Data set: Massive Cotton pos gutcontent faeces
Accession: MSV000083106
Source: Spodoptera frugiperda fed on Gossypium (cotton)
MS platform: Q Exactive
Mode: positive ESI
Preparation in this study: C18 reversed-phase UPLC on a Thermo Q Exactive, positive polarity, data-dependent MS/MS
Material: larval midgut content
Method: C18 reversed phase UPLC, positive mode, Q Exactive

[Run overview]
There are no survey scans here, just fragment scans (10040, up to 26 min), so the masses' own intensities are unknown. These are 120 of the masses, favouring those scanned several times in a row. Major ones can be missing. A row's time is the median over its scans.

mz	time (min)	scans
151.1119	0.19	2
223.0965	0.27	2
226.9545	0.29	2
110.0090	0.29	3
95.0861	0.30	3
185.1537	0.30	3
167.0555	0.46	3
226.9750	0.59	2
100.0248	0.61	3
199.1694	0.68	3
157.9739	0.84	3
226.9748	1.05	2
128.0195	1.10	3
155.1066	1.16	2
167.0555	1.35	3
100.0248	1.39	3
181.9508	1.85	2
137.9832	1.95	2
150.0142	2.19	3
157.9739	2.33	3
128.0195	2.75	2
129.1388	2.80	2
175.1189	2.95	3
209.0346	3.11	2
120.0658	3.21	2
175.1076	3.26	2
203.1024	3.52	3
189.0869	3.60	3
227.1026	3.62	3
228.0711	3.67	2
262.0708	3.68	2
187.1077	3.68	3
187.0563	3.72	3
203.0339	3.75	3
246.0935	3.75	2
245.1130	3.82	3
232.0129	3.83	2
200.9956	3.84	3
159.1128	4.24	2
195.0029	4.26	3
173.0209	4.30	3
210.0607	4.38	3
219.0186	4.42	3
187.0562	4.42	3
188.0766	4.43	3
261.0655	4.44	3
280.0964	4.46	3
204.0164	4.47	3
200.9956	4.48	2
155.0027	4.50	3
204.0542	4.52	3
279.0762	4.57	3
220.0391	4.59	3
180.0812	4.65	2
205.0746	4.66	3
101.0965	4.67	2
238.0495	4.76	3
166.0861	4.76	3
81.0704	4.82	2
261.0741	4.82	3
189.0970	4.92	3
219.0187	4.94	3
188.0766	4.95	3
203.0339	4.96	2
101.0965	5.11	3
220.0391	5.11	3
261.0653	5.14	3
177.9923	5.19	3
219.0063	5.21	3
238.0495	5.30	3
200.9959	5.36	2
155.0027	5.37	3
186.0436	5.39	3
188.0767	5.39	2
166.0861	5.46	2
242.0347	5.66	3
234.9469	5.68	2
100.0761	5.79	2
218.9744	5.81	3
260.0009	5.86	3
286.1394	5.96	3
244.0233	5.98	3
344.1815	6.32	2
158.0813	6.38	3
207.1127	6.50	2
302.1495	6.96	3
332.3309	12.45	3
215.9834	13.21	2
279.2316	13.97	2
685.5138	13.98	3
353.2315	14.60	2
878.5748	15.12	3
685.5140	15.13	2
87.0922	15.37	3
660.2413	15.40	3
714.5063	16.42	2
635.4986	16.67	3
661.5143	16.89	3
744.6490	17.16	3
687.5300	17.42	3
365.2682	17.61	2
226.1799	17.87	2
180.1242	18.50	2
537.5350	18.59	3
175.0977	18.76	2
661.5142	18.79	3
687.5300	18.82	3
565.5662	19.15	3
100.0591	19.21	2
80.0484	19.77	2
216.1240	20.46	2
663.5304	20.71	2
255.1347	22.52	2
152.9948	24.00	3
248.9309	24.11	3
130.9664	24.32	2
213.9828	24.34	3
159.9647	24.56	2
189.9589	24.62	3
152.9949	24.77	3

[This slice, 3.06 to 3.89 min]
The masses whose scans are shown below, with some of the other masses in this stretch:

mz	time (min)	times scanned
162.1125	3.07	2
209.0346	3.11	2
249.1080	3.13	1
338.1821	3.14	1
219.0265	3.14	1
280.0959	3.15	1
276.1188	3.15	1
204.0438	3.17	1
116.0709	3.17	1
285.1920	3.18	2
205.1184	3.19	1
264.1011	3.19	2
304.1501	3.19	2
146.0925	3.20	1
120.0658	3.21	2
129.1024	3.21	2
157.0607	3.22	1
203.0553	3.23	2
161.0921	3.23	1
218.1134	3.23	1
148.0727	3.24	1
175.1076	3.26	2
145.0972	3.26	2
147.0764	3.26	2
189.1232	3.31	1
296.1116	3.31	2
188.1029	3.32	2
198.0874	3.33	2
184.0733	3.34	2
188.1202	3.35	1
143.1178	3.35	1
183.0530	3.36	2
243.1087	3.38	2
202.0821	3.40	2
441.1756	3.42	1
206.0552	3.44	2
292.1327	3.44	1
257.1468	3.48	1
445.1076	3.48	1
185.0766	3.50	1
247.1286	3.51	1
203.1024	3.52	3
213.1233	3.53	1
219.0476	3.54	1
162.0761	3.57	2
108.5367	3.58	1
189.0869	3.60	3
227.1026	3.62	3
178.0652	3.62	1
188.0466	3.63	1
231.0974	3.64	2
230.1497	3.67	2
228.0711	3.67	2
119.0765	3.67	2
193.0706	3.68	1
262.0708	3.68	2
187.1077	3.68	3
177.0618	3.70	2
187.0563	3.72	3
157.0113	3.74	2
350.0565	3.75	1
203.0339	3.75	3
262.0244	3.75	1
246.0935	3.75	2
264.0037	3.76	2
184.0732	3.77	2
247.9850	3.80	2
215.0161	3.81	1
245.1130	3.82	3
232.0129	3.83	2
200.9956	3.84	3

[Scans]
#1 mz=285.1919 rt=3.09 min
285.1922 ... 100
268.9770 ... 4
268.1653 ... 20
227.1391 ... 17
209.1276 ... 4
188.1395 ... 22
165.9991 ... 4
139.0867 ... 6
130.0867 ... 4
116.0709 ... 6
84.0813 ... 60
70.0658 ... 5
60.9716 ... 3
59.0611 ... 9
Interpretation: Likely formula C13H24N4O3 ([M+H]+, ion C13H25N4O3+). (p = 0.98).
Assigned peaks:
59.0611 C2H7N2+
70.0658 C4H8N+
84.0813 C5H10N+
116.0709 C5H10NO2+ (C8H15N3O lost)
130.0867 C6H12NO2+ (C7H13N3O lost)
139.0867 C7H11N2O+ (C6H14N2O2 lost)
188.1395 C8H18N3O2+ (C5H7NO lost)
227.1391 C11H19N2O3+ (C2H6N2 lost)
268.1653 C13H22N3O3+ (NH3 lost)
285.1922 precursor
Ranked candidates for C13H24N4O3 [M+H]+:
CC(=N)NCCCCC(N)C(=O)N1CCCC1C(=O)O (in silico) 0.16
not listed 0.84

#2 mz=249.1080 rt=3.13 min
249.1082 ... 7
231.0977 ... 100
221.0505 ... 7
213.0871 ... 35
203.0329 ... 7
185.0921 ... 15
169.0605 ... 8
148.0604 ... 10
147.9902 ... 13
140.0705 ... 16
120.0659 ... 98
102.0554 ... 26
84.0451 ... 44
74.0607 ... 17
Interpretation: Neutral formula C9H16N2O6 ([M+H]+); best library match Glu-Thr, SMILES CC(O)C(NC(=O)C(N)CCC(=O)O)C(=O)O.
Assigned peaks:
74.0607 C3H8NO+ (C6H9NO5 lost)
84.0451 C4H6NO+ (C5H11NO5 lost)
102.0554 C4H8NO2+ from *C(N)CCC(=O)O
120.0659 C4H10NO3+ from *NC(C(=O)O)C(C)O
140.0705 C7H10NO2+ (C2H7NO4 lost)
169.0605 C7H9N2O3+
185.0921 C8H13N2O3+ (CH2O2 + H2O lost)
213.0871 C9H13N2O4+ (2 H2O lost)
231.0977 C9H15N2O5+ (H2O lost)
249.1082 precursor

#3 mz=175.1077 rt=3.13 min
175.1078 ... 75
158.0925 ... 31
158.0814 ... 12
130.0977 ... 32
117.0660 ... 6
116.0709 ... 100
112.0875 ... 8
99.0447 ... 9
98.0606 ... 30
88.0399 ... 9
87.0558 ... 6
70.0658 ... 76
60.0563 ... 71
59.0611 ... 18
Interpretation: Likely formula C7H14N2O3 ([M+H]+, ion C7H15N2O3+). (p = 0.95).
Assigned peaks:
59.0611 C2H7N2+ (C5H8O3 lost)
70.0658 C4H8N+ (C3H7NO3 lost)
87.0558 C3H7N2O+ (C4H8O2 lost)
88.0399 C3H6NO2+ (C4H9NO lost)
98.0606 C5H8NO+ (C2H7NO2 lost)
99.0447 C5H7O2+ (C2H8N2O lost)
116.0709 C5H10NO2+ (C2H5NO lost)
117.0660 C4H9N2O2+ (C3H6O lost)
158.0814 C7H12NO3+ (NH3 lost)
175.1078 precursor

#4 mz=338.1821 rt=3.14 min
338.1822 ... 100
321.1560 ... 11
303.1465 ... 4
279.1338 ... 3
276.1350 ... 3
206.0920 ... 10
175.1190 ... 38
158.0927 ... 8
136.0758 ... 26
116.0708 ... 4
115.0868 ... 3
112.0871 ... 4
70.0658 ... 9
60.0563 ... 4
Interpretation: Tentatively Kyotorphin, N=C(N)NCCCC(NC(=O)C(N)Cc1ccc(O)cc1)C(=O)O or a related isomer (C15H23N5O4, [M+H]+). (p = 0.50).
Assigned peaks:
70.0658 C4H8N+
112.0871 C5H10N3+
115.0868 C5H11N2O+
116.0708 C5H10NO2+
136.0758 C8H10NO+
158.0927 C6H12N3O2+ (C9H12N2O2 lost)
175.1190 C6H15N4O2+ (C9H9NO2 lost)
206.0920 C10H12N3O2+ (C5H12N2O2 lost)
276.1350 C14H18N3O3+ (CH6N2O lost)
279.1338 C14H19N2O4+ (CH5N3 lost)
303.1465 C15H19N4O3+ (H2O + NH3 lost)
321.1560 C15H21N4O4+ (NH3 lost)
338.1822 precursor

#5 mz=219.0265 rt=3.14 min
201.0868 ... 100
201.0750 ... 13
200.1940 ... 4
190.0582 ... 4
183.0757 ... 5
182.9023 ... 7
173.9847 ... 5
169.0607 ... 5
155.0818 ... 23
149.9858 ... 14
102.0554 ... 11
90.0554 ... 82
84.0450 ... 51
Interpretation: Fragments with one fitting formula: 102.0554 C4H8NO2+, 90.0554 C3H8NO2+, 84.0450 C4H6NO+. No confident formula. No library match.

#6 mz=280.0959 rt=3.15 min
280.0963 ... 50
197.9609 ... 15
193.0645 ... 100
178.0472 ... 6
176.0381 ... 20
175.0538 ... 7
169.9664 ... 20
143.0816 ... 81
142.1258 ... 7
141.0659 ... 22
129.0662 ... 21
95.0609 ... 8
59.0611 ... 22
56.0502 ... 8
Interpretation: Likely formula C9H17N3O5S ([M+H]+, ion C9H18N3O5S+). (p = 0.92).
Assigned peaks:
56.0502 C3H6N+
59.0611 C2H7N2+
95.0609 C5H7N2+ (C4H11NO5S lost)
129.0662 C5H9N2O2+ (C4H9NO3S lost)
141.0659 C6H9N2O2+ (C3H9NO3S lost)
143.0816 C6H11N2O2+ (C3H7NO3S lost)
175.0538 C6H11N2O2S+ (C3H7NO3 lost)
176.0381 C6H10NO3S+ (C3H8N2O2 lost)
178.0472 C4H8N3O5+ (C5H10S lost)
193.0645 C6H13N2O3S+ (C3H5NO2 lost)
280.0963 precursor

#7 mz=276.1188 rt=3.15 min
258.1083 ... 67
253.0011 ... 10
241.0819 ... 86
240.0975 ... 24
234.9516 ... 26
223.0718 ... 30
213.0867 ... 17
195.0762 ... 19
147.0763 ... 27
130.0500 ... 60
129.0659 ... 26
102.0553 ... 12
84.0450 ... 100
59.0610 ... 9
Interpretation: Ion formula C10H18N3O6+; adduct and structure open. (p = 1.00).
Assigned peaks:
59.0610 C2H7N2+
84.0450 C4H6NO+ (C6H12N2O5 lost)
102.0553 C4H8NO2+ (C6H10N2O4 lost)
129.0659 C5H9N2O2+ (C5H9NO4 lost)
130.0500 C5H8NO3+ (C5H10N2O3 lost)
147.0763 C5H11N2O3+ (C5H7NO3 lost)
195.0762 C9H11N2O3+
213.0867 C9H13N2O4+ (CH5NO2 lost)
223.0718 C10H11N2O4+ (2 H2O + NH3 lost)
241.0819 C10H13N2O5+ (H2O + NH3 lost)
258.1083 C10H16N3O5+ (H2O lost)

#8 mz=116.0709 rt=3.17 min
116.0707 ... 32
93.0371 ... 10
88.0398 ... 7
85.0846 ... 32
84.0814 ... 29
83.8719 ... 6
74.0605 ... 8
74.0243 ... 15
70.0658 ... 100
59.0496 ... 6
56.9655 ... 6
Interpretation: Ion formula C5H10NO2+; adduct and structure open. May be an in-source fragment. (p = 1.00).
Assigned peaks:
59.0496 C3H7O+ (C2H3NO lost)
70.0658 C4H8N+ (CH2O2 lost)
74.0243 C2H4NO2+ (C3H6 lost)
74.0605 C3H8NO+ (C2H2O lost)
88.0398 C3H6NO2+ (C2H4 lost)
116.0707 precursor

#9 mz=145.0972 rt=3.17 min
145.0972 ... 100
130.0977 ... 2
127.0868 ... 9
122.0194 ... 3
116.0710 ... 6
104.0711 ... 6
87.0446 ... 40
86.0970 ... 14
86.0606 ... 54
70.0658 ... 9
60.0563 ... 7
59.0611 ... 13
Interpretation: Likely formula C6H12N2O2 ([M+H]+, ion C6H13N2O2+). (p = 0.96).
Assigned peaks:
59.0611 C2H7N2+ (C4H6O2 lost)
70.0658 C4H8N+ (C2H5NO2 lost)
86.0606 C4H8NO+ (C2H5NO lost)
86.0970 C5H12N+ (CHNO2 lost)
87.0446 C4H7O2+ (C2H6N2 lost)
104.0711 C4H10NO2+ (C2H3N lost)
116.0710 C5H10NO2+ (CH3N lost)
127.0868 C6H11N2O+ (H2O lost)
145.0972 precursor
Ranked candidates for C6H12N2O2 [M+H]+:
CC(N)=NCCCC(=O)O (in silico) 0.12
not listed 0.88

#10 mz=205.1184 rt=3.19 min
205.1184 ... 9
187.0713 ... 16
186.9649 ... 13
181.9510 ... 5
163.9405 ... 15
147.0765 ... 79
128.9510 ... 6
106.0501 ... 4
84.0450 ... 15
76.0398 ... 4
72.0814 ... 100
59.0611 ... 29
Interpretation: Likely formula C8H16N2O4 ([M+H]+, ion C8H17N2O4+). (p = 0.99).
Assigned peaks:
59.0611 C2H7N2+ (C6H10O4 lost)
72.0814 C4H10N+ (C4H7NO4 lost)
76.0398 C2H6NO2+ (C6H11NO2 lost)
84.0450 C4H6NO+ (C4H11NO3 lost)
106.0501 C3H8NO3+ (C5H9NO lost)
147.0765 C5H11N2O3+ (C3H6O lost)
205.1184 precursor

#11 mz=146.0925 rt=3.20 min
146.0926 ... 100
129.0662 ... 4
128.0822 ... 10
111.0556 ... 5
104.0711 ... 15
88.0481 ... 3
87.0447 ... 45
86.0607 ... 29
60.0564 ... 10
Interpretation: [M+H]+ of 4-guanidinobutanoic acid (C5H11N3O2); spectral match. C(CCC(=O)O)NC(=N)N A positional isomer or stereoisomer could give the same spectrum.
Assigned peaks:
86.0607 C4H8NO+ (CH4N2O lost)
87.0447 C4H7O2+ from *CCCC(=O)O
104.0711 C4H10NO2+ (CH2N2 lost)
111.0556 C5H7N2O+ (H2O + NH3 lost)
128.0822 C5H10N3O+ (H2O lost)
129.0662 C5H9N2O2+ (NH3 lost)
146.0926 precursor

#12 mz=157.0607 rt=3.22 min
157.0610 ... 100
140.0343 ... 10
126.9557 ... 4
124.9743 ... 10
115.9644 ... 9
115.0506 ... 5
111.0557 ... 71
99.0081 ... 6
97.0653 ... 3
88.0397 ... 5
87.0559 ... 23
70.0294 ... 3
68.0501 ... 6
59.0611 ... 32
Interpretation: Ion formula C6H9N2O3+; adduct and structure open. (p = 0.99).
Assigned peaks:
59.0611 C2H7N2+ (C4H2O3 lost)
68.0501 C4H6N+ (C2H3NO3 lost)
70.0294 C3H4NO+ (C3H5NO2 lost)
87.0559 C3H7N2O+ (C3H2O2 lost)
88.0397 C3H6NO2+ (C3H3NO lost)
99.0081 C4H3O3+ (C2H6N2 lost)
111.0557 C5H7N2O+ (CH2O2 lost)
115.0506 C4H7N2O2+ (C2H2O lost)
140.0343 C6H6NO3+ (NH3 lost)
157.0610 precursor

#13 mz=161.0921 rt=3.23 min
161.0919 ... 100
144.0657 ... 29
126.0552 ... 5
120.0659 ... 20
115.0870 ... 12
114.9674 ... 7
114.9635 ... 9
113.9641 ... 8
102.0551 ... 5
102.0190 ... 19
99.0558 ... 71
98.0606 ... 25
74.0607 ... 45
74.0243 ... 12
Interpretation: Likely formula C6H12N2O3 ([M+H]+, ion C6H13N2O3+). (p = 0.85). Likely class: Carboxylic acids and derivatives.
Assigned peaks:
74.0243 C2H4NO2+ (C4H9NO lost)
74.0607 C3H8NO+ (C3H5NO2 lost)
98.0606 C5H8NO+ (CH5NO2 lost)
99.0558 C4H7N2O+ (C2H6O2 lost)
102.0190 C3H4NO3+ (C3H9N lost)
102.0551 C4H8NO2+ (C2H5NO lost)
115.0870 C5H11N2O+ (CH2O2 lost)
120.0659 C4H10NO3+ (C2H3N lost)
126.0552 C6H8NO2+ (H2O + NH3 lost)
144.0657 C6H10NO3+ (NH3 lost)
161.0919 precursor

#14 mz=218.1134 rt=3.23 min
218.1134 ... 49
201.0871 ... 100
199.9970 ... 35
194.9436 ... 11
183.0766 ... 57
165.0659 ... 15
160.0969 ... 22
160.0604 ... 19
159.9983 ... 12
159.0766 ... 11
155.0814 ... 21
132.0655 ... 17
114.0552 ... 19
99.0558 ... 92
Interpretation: Likely formula C8H15N3O4 ([M+H]+, ion C8H16N3O4+). (p = 0.82).
Assigned peaks:
99.0558 C4H7N2O+ (C4H9NO3 lost)
114.0552 C5H8NO2+ (C3H8N2O2 lost)
132.0655 C5H10NO3+ (C3H6N2O lost)
155.0814 C7H11N2O2+ (CH5NO2 lost)
159.0766 C6H11N2O3+ (C2H5NO lost)
160.0604 C6H10NO4+ (C2H6N2 lost)
160.0969 C7H14NO3+ (CH2N2O lost)
165.0659 C8H9N2O2+ (2 H2O + NH3 lost)
183.0766 C8H11N2O3+ (H2O + NH3 lost)
201.0871 C8H13N2O4+ (NH3 lost)
218.1134 precursor

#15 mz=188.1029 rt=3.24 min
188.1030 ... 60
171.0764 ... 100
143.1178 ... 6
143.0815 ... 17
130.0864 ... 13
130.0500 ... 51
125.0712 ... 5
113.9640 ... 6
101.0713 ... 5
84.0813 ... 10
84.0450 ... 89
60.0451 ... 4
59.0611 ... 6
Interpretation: Ion formula C7H14N3O3+; adduct and structure open. (p = 1.00). Likely class: Carboxylic acids and derivatives.
Assigned peaks:
59.0611 C2H7N2+ (C5H7NO3 lost)
60.0451 C2H6NO+ (C5H8N2O2 lost)
84.0450 C4H6NO+ (C3H8N2O2 lost)
84.0813 C5H10N+ (C2H4N2O3 lost)
101.0713 C4H9N2O+ (C3H5NO2 lost)
125.0712 C6H9N2O+ (CH5NO2 lost)
130.0500 C5H8NO3+ (C2H6N2 lost)
130.0864 C6H12NO2+ (CH2N2O lost)
143.0815 C6H11N2O2+ (CH3NO lost)
171.0764 C7H11N2O3+ (NH3 lost)
188.1030 precursor

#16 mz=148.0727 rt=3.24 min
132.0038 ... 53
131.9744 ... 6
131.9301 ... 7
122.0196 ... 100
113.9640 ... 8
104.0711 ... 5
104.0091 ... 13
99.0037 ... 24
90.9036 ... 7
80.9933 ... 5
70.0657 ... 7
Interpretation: Fragments with one fitting formula: 104.0711 C4H10NO2+, 70.0657 C4H8N+. No confident formula. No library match.

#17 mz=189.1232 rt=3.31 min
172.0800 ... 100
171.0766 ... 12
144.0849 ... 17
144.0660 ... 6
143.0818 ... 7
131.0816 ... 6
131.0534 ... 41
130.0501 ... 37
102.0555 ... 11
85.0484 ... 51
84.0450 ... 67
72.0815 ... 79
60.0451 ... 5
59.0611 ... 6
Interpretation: Likely formula C8H16N2O3 ([M+H]+, ion C8H17N2O3+).

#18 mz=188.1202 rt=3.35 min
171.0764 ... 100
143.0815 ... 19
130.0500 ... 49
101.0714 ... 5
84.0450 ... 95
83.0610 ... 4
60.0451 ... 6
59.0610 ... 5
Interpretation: No confident formula. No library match.

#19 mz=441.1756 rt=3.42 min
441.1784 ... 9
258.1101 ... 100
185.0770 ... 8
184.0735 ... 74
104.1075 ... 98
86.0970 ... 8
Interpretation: Fragments with one fitting formula: 104.1075 C5H14NO+, 86.0970 C5H12N+. No confident formula. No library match.

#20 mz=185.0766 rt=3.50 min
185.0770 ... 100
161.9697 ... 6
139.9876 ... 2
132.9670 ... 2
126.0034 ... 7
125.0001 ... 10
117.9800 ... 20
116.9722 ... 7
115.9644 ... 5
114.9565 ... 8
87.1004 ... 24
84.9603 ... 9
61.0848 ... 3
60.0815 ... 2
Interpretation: Ion formula C5H15NO4P+; adduct and structure open. What was isolated is the M+1 isotope of that ion.

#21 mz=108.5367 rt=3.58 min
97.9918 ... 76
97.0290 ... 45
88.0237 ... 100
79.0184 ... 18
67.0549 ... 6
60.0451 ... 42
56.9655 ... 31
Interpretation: No confident formula. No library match.

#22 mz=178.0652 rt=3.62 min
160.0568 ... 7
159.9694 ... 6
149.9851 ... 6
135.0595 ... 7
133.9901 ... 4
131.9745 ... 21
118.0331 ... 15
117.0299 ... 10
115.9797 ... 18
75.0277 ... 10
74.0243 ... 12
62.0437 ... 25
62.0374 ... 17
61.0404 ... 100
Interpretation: [M+H]+ of C4H8N4O4, probably Allantoic acid, NC(=O)NC(NC(N)=O)C(=O)O. (p = 0.84) Likely class: Carboxylic acids and derivatives. What was isolated is the M+1 isotope of that ion.

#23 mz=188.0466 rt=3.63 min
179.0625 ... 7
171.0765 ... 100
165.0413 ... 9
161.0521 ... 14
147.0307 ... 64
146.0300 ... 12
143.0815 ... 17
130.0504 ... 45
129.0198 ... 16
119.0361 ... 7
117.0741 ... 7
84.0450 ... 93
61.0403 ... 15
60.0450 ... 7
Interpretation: Fragments with one fitting formula: 84.0450 C4H6NO+, 60.0450 C2H6NO+. No confident formula. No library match.

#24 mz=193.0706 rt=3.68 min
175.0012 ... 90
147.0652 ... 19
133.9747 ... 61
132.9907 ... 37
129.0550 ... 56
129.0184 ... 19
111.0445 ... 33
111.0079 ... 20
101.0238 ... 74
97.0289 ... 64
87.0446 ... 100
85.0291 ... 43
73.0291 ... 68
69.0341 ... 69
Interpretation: Likely formula C7H12O6 ([M+H]+, ion C7H13O6+). (p = 0.90).
Assigned peaks:
69.0341 C4H5O+ (C3H8O5 lost)
73.0291 C3H5O2+ (C4H8O4 lost)
85.0291 C4H5O2+ (C3H8O4 lost)
87.0446 C4H7O2+ (C3H6O4 lost)
97.0289 C5H5O2+
101.0238 C4H5O3+ (C3H8O3 lost)
111.0079 C5H3O3+
111.0445 C6H7O2+
129.0184 C5H5O4+
129.0550 C6H9O3+ (CH2O2 + H2O lost)
147.0652 C6H11O4+ (CH2O2 lost)
Ranked candidates for C7H12O6 [M+H]+:
3,4-dihydroxy-6-(hydroxymethyl)-5-methoxyoxan-2-one, COC1C(CO)OC(=O)C(O)C1O 0.05
COCC(O)C1OC(=O)C(O)C1O (in silico) 0.05
not listed 0.90

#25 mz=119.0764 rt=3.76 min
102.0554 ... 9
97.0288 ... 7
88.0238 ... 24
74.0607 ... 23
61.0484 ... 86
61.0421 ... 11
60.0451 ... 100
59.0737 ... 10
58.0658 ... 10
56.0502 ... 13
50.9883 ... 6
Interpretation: Fragments with one fitting formula: 58.0658 C3H8N+. No confident formula. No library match.

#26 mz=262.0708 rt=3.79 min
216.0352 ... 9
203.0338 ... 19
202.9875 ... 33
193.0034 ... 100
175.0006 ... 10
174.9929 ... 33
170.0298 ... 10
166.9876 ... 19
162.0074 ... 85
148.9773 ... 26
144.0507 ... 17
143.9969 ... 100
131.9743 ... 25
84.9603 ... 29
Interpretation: Likely calcium adduct ion: CaC8H15N4O2Na+. (p = 0.63)

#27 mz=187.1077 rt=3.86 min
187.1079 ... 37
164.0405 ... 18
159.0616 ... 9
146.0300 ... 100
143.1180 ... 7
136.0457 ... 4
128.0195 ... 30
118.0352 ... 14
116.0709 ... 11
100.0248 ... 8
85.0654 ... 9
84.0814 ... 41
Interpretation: Fragments with one fitting formula: 116.0709 C5H10NO2+, 85.0654 C5H9O+, 84.0814 C5H10N+. No confident formula. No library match.

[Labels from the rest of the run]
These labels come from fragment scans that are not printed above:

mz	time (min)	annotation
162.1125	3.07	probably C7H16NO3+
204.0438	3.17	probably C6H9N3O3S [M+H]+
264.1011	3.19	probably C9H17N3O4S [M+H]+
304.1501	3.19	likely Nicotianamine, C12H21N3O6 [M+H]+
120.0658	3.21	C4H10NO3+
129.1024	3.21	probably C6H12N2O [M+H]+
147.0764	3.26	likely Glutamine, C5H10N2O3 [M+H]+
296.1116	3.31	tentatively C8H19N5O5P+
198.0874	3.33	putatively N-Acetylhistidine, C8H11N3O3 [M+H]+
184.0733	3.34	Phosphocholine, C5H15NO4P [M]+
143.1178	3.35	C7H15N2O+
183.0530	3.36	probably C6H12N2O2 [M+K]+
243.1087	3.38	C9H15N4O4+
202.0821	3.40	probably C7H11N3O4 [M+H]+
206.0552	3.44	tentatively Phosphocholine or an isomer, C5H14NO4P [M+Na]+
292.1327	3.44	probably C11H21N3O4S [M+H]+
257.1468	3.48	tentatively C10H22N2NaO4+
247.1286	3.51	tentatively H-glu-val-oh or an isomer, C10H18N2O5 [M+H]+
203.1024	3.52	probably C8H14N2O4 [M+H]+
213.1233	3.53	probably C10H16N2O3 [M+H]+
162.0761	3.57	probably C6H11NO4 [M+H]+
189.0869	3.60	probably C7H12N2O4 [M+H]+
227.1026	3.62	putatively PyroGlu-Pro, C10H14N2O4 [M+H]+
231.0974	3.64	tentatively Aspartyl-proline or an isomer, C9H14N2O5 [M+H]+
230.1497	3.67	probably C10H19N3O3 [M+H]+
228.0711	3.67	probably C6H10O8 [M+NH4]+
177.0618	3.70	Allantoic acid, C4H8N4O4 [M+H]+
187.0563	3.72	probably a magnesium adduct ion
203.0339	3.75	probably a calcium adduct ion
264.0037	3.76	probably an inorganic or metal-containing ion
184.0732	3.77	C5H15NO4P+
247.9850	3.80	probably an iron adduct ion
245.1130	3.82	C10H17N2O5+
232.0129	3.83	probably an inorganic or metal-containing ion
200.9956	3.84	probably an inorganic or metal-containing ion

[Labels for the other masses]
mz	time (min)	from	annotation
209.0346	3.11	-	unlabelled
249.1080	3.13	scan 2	putatively Glu-Thr, C9H16N2O6 [M+H]+
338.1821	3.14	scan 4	tentatively Kyotorphin or an isomer, C15H23N5O4 [M+H]+
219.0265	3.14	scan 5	unlabelled
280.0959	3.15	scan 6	probably C9H17N3O5S [M+H]+
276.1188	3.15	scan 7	C10H18N3O6+
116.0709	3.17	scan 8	C5H10NO2+
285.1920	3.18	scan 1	probably C13H24N4O3 [M+H]+
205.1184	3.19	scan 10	probably C8H16N2O4 [M+H]+
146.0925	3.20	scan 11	putatively 4-guanidinobutanoic acid, C5H11N3O2 [M+H]+
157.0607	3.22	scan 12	C6H9N2O3+
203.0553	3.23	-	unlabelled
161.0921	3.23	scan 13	probably C6H12N2O3 [M+H]+
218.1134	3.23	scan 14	probably C8H15N3O4 [M+H]+
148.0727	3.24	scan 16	unlabelled
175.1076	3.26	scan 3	probably C7H14N2O3 [M+H]+
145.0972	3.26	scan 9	probably C6H12N2O2 [M+H]+
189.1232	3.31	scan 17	probably C8H16N2O3 [M+H]+
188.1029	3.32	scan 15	C7H14N3O3+
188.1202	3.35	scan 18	unlabelled
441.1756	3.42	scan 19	unlabelled
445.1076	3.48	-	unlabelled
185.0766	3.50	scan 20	perhaps an isotope peak of C5H15NO4P+
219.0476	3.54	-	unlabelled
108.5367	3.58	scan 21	unlabelled
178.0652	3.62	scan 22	perhaps an isotope peak of C4H9N4O4+
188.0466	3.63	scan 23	unlabelled
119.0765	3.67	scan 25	unlabelled
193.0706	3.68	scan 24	probably C7H12O6 [M+H]+
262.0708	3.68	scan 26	probably a calcium adduct ion
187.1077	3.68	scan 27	unlabelled
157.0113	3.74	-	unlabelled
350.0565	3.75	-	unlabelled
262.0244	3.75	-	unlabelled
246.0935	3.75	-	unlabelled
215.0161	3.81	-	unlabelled